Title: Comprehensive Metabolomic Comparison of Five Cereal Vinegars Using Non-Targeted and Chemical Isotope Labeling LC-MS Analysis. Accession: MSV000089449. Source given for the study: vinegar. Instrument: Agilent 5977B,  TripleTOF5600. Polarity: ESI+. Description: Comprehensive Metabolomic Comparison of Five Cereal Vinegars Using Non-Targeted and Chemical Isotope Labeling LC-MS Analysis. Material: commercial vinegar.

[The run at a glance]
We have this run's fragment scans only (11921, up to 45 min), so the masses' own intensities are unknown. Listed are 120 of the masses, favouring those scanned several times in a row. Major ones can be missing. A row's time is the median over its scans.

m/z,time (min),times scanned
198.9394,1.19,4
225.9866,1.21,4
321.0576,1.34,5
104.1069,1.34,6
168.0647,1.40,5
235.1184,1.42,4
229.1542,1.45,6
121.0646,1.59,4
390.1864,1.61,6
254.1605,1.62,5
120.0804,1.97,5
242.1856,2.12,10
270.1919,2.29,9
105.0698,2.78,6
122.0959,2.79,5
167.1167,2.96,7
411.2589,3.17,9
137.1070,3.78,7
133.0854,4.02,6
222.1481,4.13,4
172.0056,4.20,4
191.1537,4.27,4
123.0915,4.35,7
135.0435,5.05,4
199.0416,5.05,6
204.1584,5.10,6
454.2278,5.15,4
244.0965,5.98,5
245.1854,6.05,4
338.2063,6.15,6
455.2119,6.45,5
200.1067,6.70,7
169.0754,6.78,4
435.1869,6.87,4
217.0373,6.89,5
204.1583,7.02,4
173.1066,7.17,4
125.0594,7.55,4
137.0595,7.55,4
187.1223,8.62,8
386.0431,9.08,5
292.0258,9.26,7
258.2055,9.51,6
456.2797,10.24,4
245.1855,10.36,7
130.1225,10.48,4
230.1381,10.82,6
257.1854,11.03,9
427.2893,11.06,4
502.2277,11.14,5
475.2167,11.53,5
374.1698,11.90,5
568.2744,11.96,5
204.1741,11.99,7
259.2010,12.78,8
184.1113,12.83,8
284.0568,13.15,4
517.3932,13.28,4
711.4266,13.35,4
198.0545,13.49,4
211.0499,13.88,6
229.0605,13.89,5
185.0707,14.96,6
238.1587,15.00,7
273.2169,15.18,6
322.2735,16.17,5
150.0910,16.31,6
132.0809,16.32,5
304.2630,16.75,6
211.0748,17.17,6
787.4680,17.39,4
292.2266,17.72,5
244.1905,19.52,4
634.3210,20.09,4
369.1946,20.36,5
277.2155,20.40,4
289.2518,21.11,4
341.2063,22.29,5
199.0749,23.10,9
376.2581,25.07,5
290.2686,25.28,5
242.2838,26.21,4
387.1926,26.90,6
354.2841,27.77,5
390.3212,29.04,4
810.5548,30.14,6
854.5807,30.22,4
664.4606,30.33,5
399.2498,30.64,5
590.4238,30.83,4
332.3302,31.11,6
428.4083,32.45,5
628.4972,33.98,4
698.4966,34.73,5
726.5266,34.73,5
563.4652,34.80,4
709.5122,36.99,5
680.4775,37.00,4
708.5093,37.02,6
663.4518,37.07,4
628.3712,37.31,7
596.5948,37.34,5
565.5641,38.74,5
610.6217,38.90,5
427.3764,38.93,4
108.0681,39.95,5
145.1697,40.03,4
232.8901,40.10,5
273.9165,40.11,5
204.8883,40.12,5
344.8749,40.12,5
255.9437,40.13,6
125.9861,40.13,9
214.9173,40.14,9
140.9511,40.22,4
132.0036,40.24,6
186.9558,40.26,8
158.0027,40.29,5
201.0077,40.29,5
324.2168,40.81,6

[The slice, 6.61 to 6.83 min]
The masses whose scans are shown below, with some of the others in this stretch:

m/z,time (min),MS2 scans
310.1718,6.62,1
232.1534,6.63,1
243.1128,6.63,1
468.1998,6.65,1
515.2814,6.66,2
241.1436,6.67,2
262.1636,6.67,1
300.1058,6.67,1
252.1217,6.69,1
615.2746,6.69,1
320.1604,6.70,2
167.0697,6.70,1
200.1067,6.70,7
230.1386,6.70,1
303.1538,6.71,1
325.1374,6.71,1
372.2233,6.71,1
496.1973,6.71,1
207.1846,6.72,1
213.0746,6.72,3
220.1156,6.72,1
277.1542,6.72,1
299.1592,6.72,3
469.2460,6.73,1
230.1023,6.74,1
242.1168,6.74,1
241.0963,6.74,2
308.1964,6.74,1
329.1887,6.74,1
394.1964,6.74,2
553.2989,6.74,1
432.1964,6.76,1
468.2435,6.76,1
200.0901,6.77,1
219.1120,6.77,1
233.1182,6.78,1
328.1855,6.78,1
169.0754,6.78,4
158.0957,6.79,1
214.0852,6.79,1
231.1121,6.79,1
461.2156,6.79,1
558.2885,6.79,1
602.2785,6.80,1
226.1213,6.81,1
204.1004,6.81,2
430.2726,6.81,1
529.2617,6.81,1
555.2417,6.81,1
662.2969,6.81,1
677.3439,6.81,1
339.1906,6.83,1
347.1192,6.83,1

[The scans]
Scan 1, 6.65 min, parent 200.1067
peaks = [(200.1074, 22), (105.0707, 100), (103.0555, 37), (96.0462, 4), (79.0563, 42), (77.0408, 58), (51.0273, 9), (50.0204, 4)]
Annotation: Best ion formula, uncertain: C13H14NO+. This spectrum alone may not be enough to confirm it.

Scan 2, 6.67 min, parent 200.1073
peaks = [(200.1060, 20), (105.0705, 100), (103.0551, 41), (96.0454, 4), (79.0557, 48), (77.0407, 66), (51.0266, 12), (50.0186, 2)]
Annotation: Fragments with one fitting formula: 105.0705 C8H9+, 103.0551 C8H7+. No confident formula. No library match.

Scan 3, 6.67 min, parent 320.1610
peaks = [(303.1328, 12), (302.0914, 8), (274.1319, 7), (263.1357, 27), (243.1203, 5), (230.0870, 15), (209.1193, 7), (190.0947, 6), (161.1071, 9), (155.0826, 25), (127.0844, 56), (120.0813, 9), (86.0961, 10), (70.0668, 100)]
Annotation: Ion formula C16H22N3O4+; adduct and structure open.

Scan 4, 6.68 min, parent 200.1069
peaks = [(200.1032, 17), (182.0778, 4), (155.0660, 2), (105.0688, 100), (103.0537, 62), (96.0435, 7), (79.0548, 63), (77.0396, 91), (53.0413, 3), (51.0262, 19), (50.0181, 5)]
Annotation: Ion formula C13H14NO+; adduct and structure open.
Peak assignments: m/z 77.0396 C6H5+ (C7H9NO lost); m/z 79.0548 C6H7+ (C7H7NO lost); m/z 96.0435 C5H6NO+ (C8H8 lost); m/z 103.0537 C8H7+ (C5H7NO lost)

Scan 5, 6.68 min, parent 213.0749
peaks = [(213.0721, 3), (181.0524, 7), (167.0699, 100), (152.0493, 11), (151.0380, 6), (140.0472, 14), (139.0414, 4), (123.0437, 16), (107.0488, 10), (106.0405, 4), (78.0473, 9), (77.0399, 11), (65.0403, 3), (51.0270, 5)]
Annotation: Likely formula C10H12O5 ([M+H]+, ion C10H13O5+).
Peak assignments: m/z 107.0488 C7H7O+ (C3H6O4 lost); m/z 123.0437 C7H7O2+ (C3H6O3 lost); m/z 140.0472 C7H8O3+•; m/z 151.0380 C8H7O3+ (C2H6O2 lost); m/z 167.0699 C9H11O3+ (CH2O2 lost)
Ranked candidates for C10H12O5 [M+H]+: COc1cc(CC(=O)O)cc(OC)c1O, p=49%; not listed, p=51%

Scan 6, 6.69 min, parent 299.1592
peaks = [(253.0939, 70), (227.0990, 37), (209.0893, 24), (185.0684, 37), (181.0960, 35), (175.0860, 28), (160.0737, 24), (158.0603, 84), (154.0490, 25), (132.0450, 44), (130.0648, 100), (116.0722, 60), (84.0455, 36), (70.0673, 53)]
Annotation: Best ion formula, uncertain: C14H23N2O5+.
Peak assignments: m/z 84.0455 C4H6NO+; m/z 130.0648 C9H8N+; m/z 132.0450 C8H6NO+; m/z 154.0490 C7H8NO3+ (C7H15NO2 lost); m/z 158.0603 C10H8NO+; m/z 185.0684 C8H11NO4+•; m/z 253.0939 C12H15NO5+•

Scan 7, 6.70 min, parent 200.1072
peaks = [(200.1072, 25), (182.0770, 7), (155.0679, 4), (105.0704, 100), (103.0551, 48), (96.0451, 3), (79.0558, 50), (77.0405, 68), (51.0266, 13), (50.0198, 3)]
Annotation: Fragments with one fitting formula: 105.0704 C8H9+, 103.0551 C8H7+. No confident formula. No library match.

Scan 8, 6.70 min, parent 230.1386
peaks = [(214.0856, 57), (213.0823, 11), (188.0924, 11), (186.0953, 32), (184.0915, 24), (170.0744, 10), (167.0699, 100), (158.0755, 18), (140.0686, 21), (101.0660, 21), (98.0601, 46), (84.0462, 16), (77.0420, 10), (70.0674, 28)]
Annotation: Likely formula C11H19NO4 ([M+H]+, ion C11H20NO4+). Much of the strong signal is not assigned to this ion.

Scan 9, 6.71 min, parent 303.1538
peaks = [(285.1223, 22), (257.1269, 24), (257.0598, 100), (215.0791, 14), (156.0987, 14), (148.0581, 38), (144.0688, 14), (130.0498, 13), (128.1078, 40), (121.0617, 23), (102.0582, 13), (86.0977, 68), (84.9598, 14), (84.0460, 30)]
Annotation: Best ion formula, uncertain: C13H23N2O6+.

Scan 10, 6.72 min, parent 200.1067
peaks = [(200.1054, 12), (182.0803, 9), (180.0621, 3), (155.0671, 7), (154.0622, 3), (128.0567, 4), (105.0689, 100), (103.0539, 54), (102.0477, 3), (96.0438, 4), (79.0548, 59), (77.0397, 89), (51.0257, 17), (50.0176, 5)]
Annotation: Ion formula C13H14NO+; adduct and structure open.
Peak assignments: m/z 77.0397 C6H5+ (C7H9NO lost); m/z 79.0548 C6H7+ (C7H7NO lost); m/z 103.0539 C8H7+ (C5H7NO lost); m/z 105.0689 C8H9+ (C5H5NO lost); m/z 200.1054 C13H14NO+ precursor

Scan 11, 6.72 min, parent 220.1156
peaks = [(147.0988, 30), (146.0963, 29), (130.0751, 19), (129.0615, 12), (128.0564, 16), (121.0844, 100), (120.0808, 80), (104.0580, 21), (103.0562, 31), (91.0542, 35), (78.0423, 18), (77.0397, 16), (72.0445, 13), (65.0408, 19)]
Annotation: Ion formula C12H15N2O2+; adduct and structure open. The selected precursor is its M+1 isotope peak.

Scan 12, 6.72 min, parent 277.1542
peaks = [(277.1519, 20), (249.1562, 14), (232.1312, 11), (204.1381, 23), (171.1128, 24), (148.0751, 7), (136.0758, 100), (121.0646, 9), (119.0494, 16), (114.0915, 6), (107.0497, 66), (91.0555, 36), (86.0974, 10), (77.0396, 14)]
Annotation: [M+H]+, C15H20N2O3, CC(C)CC1NC(=O)C(Cc2ccc(O)cc2)NC1=O, Cyclo(Tyr-Leu) [level 2] Regioisomers cannot be ruled out by MS2. (Organic acids and derivatives > Carboxylic acids and derivatives).
Peak assignments: m/z 86.0974 C5H12N+ (C10H9NO3 lost); m/z 107.0497 C7H7O+ (C8H14N2O2 lost); m/z 114.0915 C6H12NO+ (C9H9NO2 lost); m/z 119.0494 C8H7O+ (C7H14N2O2 lost); m/z 121.0646 C8H9O+ (C7H12N2O2 lost); m/z 136.0758 C8H10NO+ (C7H11NO2 lost); m/z 148.0751 C9H10NO+ (C6H11NO2 lost); m/z 171.1128 C8H15N2O2+ (C7H6O lost); m/z 204.1381 C13H18NO+ (C2H3NO2 lost); m/z 277.1519 C15H21N2O3+ precursor

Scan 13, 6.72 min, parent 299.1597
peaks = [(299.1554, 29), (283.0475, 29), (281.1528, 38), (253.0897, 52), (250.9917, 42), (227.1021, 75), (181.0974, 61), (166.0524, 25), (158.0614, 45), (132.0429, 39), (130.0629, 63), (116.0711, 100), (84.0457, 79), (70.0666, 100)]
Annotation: Best ion formula, uncertain: C14H23N2O5+. A better scan would help confirm this.

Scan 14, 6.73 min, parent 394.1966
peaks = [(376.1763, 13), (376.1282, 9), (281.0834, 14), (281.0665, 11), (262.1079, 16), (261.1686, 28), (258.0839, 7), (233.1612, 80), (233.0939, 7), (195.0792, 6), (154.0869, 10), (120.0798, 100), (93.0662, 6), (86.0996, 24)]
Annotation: Best ion formula, uncertain: C19H28N3O6+.
Peak assignments: m/z 93.0662 C2H9N2O2+; m/z 120.0798 C8H10N+; m/z 154.0869 C8H12NO2+; m/z 233.0939 C12H13N2O3+ (C7H15NO3 lost); m/z 262.1079 C14H16NO4+ (C5H12N2O2 lost)
Ranked candidates for C19H27N3O6 [M+H]+: Phe-Ile-Asp, CCC(C)C(NC(=O)C(N)Cc1ccccc1)C(=O)NC(CC(=O)O)C(=O)O, p=17%; Leu-Phe-Asp, CC(C)CC(N)C(=O)NC(Cc1ccccc1)C(=O)NC(CC(=O)O)C(=O)O, p=15%; Phe-Leu-Asp, CC(C)CC(NC(=O)C(N)Cc1ccccc1)C(=O)NC(CC(=O)O)C(=O)O, p=11%; Asp-Leu-Phe, CC(C)CC(NC(=O)C(N)CC(=O)O)C(=O)NC(Cc1ccccc1)C(=O)O, p=8%; Phe-Asp-Ile, CCC(C)C(NC(=O)C(CC(=O)O)NC(=O)C(N)Cc1ccccc1)C(=O)O, p=4%; not listed, p=45%

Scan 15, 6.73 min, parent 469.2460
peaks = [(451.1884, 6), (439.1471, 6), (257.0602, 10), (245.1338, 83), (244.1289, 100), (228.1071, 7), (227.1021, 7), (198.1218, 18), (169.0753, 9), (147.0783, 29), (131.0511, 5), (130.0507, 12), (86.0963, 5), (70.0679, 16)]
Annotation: Likely formula C21H33N5O7 ([M+H]+, ion C21H34N5O7+). Likely class: Polypeptides. The selected precursor is its M+1 isotope peak.

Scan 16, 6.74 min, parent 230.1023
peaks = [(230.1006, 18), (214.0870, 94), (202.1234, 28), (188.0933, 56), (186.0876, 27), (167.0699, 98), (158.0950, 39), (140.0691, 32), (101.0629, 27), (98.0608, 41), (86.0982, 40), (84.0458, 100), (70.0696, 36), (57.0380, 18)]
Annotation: Appears at about the same time as scan 5, and the two masses fit one molecule, C10H12O5, as [M+H]+ there and [M+NH4]+ here. That would make the ion C10H16NO5+.

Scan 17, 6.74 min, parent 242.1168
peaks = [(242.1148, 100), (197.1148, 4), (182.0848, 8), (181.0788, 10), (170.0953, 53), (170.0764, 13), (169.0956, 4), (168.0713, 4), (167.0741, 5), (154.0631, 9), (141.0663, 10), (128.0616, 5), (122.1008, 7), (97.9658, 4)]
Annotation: Formula candidates: C15H16NO2+ 0.26. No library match.

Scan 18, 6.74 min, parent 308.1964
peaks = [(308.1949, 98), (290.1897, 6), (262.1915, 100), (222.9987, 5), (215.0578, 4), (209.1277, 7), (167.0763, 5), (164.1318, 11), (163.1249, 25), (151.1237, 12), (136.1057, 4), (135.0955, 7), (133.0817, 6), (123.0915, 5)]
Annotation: Precursor loses CH2O2 to 262.1915. Formula candidates: C16H26N3O3+ 0.54; C14H31NO4P+ 0.21. Top candidate: [M+H]+ of C16H25N3O3. Assuming C16H26N3O3+: fragment formulas: 262.1915 C15H24N3O+, 209.1277 C11H17N2O2+, 151.1237 C9H15N2+, 123.0915 C7H11N2+. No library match.

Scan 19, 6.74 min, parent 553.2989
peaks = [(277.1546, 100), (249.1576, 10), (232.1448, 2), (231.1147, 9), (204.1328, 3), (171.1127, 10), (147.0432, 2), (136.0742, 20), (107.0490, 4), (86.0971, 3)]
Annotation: Appears at about the same time as scan 12, and together they fit one molecule, C15H20N2O3, as [M+H]+ there and [2M+H]+ here. That would make the ion C30H41N4O6+.
Peak assignments: m/z 171.1127 C8H15N2O2+; m/z 231.1147 C13H15N2O2+; m/z 277.1546 C15H21N2O3+

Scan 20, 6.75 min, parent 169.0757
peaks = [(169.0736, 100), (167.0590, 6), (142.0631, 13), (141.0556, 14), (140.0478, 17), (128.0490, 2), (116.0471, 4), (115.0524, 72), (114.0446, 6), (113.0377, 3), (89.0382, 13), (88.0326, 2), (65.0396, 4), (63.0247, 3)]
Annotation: Fragments with one fitting formula: 141.0556 C7H9O3+, 89.0382 C7H5+, 65.0396 C5H5+. No confident formula. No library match.

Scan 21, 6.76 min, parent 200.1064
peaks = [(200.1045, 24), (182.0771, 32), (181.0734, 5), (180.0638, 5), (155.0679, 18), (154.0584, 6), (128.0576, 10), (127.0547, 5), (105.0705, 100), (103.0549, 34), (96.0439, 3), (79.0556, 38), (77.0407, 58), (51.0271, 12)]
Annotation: Best ion formula, uncertain: C13H14NO+. This spectrum alone may not be enough to confirm it.

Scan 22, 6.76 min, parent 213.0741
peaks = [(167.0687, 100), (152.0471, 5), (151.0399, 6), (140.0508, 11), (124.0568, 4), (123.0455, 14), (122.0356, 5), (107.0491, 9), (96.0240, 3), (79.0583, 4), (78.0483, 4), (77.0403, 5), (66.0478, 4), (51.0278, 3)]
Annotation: Best ion formula, uncertain: C10H13O5+. This spectrum alone may not be enough to confirm it.

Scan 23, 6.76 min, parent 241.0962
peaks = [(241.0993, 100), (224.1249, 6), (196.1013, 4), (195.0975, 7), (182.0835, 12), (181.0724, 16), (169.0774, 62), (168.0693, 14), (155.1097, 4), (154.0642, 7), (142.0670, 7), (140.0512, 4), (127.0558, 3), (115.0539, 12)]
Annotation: Ion formula C14H13N2O2+; adduct and structure open. A better scan would help confirm this.

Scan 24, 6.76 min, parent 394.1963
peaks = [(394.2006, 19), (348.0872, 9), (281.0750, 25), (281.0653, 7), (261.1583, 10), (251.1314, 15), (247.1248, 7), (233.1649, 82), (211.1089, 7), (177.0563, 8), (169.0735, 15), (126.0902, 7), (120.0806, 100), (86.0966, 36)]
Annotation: Likely formula C19H27N3O6 ([M+H]+, ion C19H28N3O6+).
Peak assignments: m/z 86.0966 C5H12N+; m/z 120.0806 C8H10N+; m/z 169.0735 C8H11NO3+•; m/z 211.1089 C10H15N2O3+ (C9H13NO3 lost); m/z 233.1649 C14H21N2O+ (C5H7NO5 lost); m/z 247.1248 C17H15N2+; m/z 251.1314 C17H17NO+•; m/z 261.1583 C15H21N2O2+ (C4H7NO4 lost); m/z 281.0750 C12H13N2O6+ (C7H15N lost); m/z 394.2006 C19H28N3O6+ precursor
Ranked candidates for C19H27N3O6 [M+H]+: Phe-Ile-Asp, CCC(C)C(NC(=O)C(N)Cc1ccccc1)C(=O)NC(CC(=O)O)C(=O)O, p=20%; Phe-Leu-Asp, CC(C)CC(NC(=O)C(N)Cc1ccccc1)C(=O)NC(CC(=O)O)C(=O)O, p=10%; Leu-Phe-Asp, CC(C)CC(N)C(=O)NC(Cc1ccccc1)C(=O)NC(CC(=O)O)C(=O)O, p=9%; Phe-Asp-Ile, CCC(C)C(NC(=O)C(CC(=O)O)NC(=O)C(N)Cc1ccccc1)C(=O)O, p=6%; Ile-Phe-Asp, CCC(C)C(N)C(=O)NC(Cc1ccccc1)C(=O)NC(CC(=O)O)C(=O)O, p=4%; not listed, p=51%

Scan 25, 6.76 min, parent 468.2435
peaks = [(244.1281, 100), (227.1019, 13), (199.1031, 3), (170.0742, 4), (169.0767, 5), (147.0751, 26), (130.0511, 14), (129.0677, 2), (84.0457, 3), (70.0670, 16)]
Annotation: Ion formula C21H34N5O7+; adduct and structure open. Likely class: Polypeptides.
Peak assignments: m/z 130.0511 C5H8NO3+; m/z 169.0767 C11H9N2+; m/z 227.1019 C10H15N2O4+; m/z 244.1281 C10H18N3O4+

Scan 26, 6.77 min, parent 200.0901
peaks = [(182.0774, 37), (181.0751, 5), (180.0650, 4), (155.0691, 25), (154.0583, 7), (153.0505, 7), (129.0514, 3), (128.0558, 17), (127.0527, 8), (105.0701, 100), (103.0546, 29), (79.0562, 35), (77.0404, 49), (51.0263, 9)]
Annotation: Precursor loses CH3NO to 155.0691. No confident formula. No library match.

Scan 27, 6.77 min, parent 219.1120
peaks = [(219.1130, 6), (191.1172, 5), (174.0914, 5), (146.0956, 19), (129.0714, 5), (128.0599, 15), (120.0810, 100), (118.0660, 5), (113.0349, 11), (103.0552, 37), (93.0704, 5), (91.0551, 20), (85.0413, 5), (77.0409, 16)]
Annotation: Likely formula C12H14N2O2 ([M+H]+, ion C12H15N2O2+).
Peak assignments: m/z 91.0551 C7H7+ (C5H8N2O2 lost); m/z 93.0704 C7H9+ (C5H6N2O2 lost); m/z 103.0552 C8H7+ (C4H8N2O2 lost); m/z 113.0349 C4H5N2O2+ (C8H10 lost); m/z 118.0660 C8H8N+ (C4H7NO2 lost); m/z 120.0810 C8H10N+ (C4H5NO2 lost); m/z 146.0956 C10H12N+ (C2H3NO2 lost); m/z 174.0914 C11H12NO+ (CH3NO lost); m/z 191.1172 C11H15N2O+ (CO lost); m/z 219.1130 C12H15N2O2+ precursor
Ranked candidates for C12H14N2O2 [M+H]+: Cyclo(L-Phe-Ala), CC1NC(=O)C(Cc2ccccc2)NC1=O, p=35%; not listed, p=65%

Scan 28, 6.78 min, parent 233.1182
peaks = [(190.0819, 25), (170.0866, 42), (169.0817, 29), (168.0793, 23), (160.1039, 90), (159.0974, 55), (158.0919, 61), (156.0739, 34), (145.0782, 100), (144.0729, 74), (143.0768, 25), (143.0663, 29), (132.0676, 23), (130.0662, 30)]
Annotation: Fragments with one fitting formula: 158.0919 C6H12N3O2+. No confident formula. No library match.

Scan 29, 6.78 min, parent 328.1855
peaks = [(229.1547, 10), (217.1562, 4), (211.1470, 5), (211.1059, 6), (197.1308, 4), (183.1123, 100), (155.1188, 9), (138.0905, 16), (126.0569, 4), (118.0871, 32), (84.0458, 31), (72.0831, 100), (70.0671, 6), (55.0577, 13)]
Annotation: Best ion formula, uncertain: C15H26N3O5+. This ion alone may not settle the call.
Peak assignments: m/z 118.0871 C5H12NO2+; m/z 138.0905 C8H12NO+ (C7H14N2O4 lost); m/z 155.1188 C8H15N2O+ (C7H11NO4 lost); m/z 183.1123 C9H15N2O2+ (C6H11NO3 lost); m/z 229.1547 C11H21N2O3+ (C4H5NO2 lost)

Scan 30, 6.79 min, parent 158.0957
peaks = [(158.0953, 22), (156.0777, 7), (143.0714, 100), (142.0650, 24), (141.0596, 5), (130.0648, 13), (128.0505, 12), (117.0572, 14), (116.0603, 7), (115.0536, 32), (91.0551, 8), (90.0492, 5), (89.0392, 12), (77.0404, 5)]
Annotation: Ion formula C11H12N+; adduct and structure open. Possibly formed in the source.
Peak assignments: m/z 89.0392 C7H5+ (C4H7N lost); m/z 91.0551 C7H7+ (C4H5N lost); m/z 115.0536 C9H7+ (C2H5N lost); m/z 117.0572 C8H7N+•; m/z 128.0505 C9H6N+ (C2H6 lost); m/z 130.0648 C9H8N+ (C2H4 lost); m/z 142.0650 C10H8N+ (CH4 lost); m/z 158.0953 C11H12N+ precursor

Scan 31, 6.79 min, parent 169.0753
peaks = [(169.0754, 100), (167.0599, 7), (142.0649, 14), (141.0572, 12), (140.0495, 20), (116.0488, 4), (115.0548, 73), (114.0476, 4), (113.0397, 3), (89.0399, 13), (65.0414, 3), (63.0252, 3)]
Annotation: [M+H]+ of C11H8N2; probably 5-Carboline, c1ccc2c(c1)[nH]c1ccncc12 or a near isomer. Likely class: Indoles and derivatives.
Peak assignments: m/z 113.0397 C9H5+ (C2H4N2 lost); m/z 115.0548 C9H7+ (C2H2N2 lost); m/z 116.0488 C8H6N+ (C3H3N lost); m/z 140.0495 C10H6N+ (CH3N lost); m/z 141.0572 C10H7N+•; m/z 142.0649 C10H8N+ (HCN lost); m/z 169.0754 C11H9N2+ precursor

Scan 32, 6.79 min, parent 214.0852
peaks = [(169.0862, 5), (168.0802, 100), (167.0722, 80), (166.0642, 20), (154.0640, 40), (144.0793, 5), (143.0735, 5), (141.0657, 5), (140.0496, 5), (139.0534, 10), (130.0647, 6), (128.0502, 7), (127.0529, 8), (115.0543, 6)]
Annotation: Likely formula C13H11NO2 ([M+H]+, ion C13H12NO2+).
Peak assignments: m/z 115.0543 C9H7+ (C4H5NO2 lost); m/z 128.0502 C9H6N+ (C4H6O2 lost); m/z 130.0647 C9H8N+ (C4H4O2 lost); m/z 139.0534 C11H7+ (C2H5NO2 lost); m/z 140.0496 C10H6N+ (C3H6O2 lost); m/z 166.0642 C12H8N+ (CH4O2 lost); m/z 167.0722 C12H9N+•; m/z 168.0802 C12H10N+ (CH2O2 lost)

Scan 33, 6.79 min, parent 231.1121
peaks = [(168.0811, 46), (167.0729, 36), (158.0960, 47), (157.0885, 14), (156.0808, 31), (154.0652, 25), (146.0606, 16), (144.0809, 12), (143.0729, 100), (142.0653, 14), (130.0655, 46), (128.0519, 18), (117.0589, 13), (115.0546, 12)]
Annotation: Tetrahydroharman-3-carboxylic acid, C13H14N2O2, [M+H]+, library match (level 2). SMILES CC1NC(C(=O)O)Cc2c1[nH]c1ccccc21. Belongs to Alkaloids and derivatives / Harmala alkaloids.
Peak assignments: m/z 115.0546 C9H7+ (C4H8N2O2 lost); m/z 130.0655 C9H8N+ indolylmethyl (quinolinium); m/z 142.0653 C10H8N+ (C3H7NO2 lost); m/z 143.0729 C10H9N+•; m/z 144.0809 C10H10N+ (C3H5NO2 lost); m/z 146.0606 C9H8NO+ (C4H7NO lost); m/z 154.0652 C11H8N+ (C2H7NO2 lost); m/z 156.0808 C11H10N+ (C2H5NO2 lost); m/z 157.0885 C11H11N+•; m/z 158.0960 C11H12N+ (C2H3NO2 lost); m/z 167.0729 C12H9N+•; m/z 168.0811 C12H10N+ (CH5NO2 lost)

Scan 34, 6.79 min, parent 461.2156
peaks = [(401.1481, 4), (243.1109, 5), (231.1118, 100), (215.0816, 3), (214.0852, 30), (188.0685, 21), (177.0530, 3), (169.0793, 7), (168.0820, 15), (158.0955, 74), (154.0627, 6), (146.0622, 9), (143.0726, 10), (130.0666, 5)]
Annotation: Ion formula C26H29N4O4+; adduct and structure open.
Peak assignments: m/z 143.0726 C10H9N+•; m/z 158.0955 C11H12N+; m/z 168.0820 C12H10N+; m/z 188.0685 C9H8N4O+•; m/z 231.1118 C13H15N2O2+; m/z 401.1481 C24H21N2O4+ (C2H8N2 lost)

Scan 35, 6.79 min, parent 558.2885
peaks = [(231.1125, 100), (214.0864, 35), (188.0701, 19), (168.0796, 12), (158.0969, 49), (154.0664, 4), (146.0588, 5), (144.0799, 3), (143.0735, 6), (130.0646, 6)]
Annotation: Fragments with one fitting formula: 158.0969 C11H12N+, 130.0646 C9H8N+. No confident formula. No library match.

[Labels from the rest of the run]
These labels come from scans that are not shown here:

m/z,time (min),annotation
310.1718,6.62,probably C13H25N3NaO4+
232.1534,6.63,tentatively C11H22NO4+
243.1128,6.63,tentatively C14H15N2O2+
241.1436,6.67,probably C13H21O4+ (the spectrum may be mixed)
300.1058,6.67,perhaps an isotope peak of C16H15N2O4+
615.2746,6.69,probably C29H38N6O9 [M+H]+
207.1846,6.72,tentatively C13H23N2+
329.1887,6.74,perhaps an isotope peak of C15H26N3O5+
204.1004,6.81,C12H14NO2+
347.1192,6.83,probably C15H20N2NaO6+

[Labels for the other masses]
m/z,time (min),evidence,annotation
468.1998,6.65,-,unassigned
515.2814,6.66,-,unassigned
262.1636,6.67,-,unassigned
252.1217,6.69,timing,probably [M+Na]+ of the molecule that gives 230.1386 (C11H19NO4)
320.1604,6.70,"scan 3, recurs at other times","probably C16H22N3O4+ (perhaps background, or a peak's tail)"
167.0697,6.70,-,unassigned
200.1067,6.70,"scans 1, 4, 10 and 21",tentatively C13H14NO+
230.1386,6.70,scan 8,probably C11H19NO4 [M+H]+ (the spectrum may be mixed)
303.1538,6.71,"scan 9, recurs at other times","tentatively C13H23N2O6+ (perhaps background, or a peak's tail)"
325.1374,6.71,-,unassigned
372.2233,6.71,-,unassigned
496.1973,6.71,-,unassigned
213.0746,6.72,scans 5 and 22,probably C10H12O5 [M+H]+
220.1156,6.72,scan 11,perhaps an isotope peak of C12H15N2O2+
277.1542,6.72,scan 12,"putatively Cyclo(Tyr-Leu) or an isomer, C15H20N2O3 [M+H]+"
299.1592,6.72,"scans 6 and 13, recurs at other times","tentatively C14H23N2O5+ (perhaps background, or a peak's tail)"
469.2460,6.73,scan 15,perhaps an isotope peak of C21H34N5O7+
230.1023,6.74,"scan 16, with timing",probably [M+NH4]+ of the molecule that gives 213.0746 (C10H12O5)
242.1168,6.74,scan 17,unassigned
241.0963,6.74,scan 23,probably C14H13N2O2+
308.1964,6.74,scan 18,unassigned
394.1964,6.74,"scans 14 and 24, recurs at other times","probably C19H27N3O6 [M+H]+ (perhaps background, or a peak's tail)"
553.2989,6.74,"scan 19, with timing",probably [2M+H]+ of the molecule that gives 277.1542 (putatively Cyclo(Tyr-Leu) or an isomer)
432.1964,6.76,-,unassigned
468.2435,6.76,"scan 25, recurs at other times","C21H34N5O7+ (perhaps background, or a peak's tail)"
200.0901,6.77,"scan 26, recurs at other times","unassigned (perhaps background, or a peak's tail)"
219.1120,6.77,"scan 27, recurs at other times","probably C12H14N2O2 [M+H]+ (perhaps background, or a peak's tail)"
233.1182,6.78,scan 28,unassigned
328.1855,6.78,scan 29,tentatively C15H26N3O5+
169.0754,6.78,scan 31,"likely 5-Carboline or an isomer, C11H8N2 [M+H]+"
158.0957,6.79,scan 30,probably C11H12N+
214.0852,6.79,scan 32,probably C13H11NO2 [M+H]+
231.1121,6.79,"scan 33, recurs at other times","putatively Tetrahydroharman-3-carboxylic acid, C13H14N2O2 [M+H]+ (perhaps background, or a peak's tail)"
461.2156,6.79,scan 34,C26H29N4O4+
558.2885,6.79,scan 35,unassigned
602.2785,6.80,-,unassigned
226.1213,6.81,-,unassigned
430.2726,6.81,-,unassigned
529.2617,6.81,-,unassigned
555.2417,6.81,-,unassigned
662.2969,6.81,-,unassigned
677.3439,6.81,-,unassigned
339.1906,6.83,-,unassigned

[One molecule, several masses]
- At 6.70 min, 2 masses probably come from one molecule, C11H19NO4: 230.1386 [M+H]+ and 252.1217 [M+Na]+.
- At 6.72 min, 2 masses probably come from one molecule, C10H12O5: 213.0746 [M+H]+ and 230.1023 [M+NH4]+.
- At 6.72 min, 2 masses probably come from one molecule, putatively Cyclo(Tyr-Leu) or an isomer (C15H20N2O3): 277.1542 [M+H]+ and 553.2989 [2M+H]+.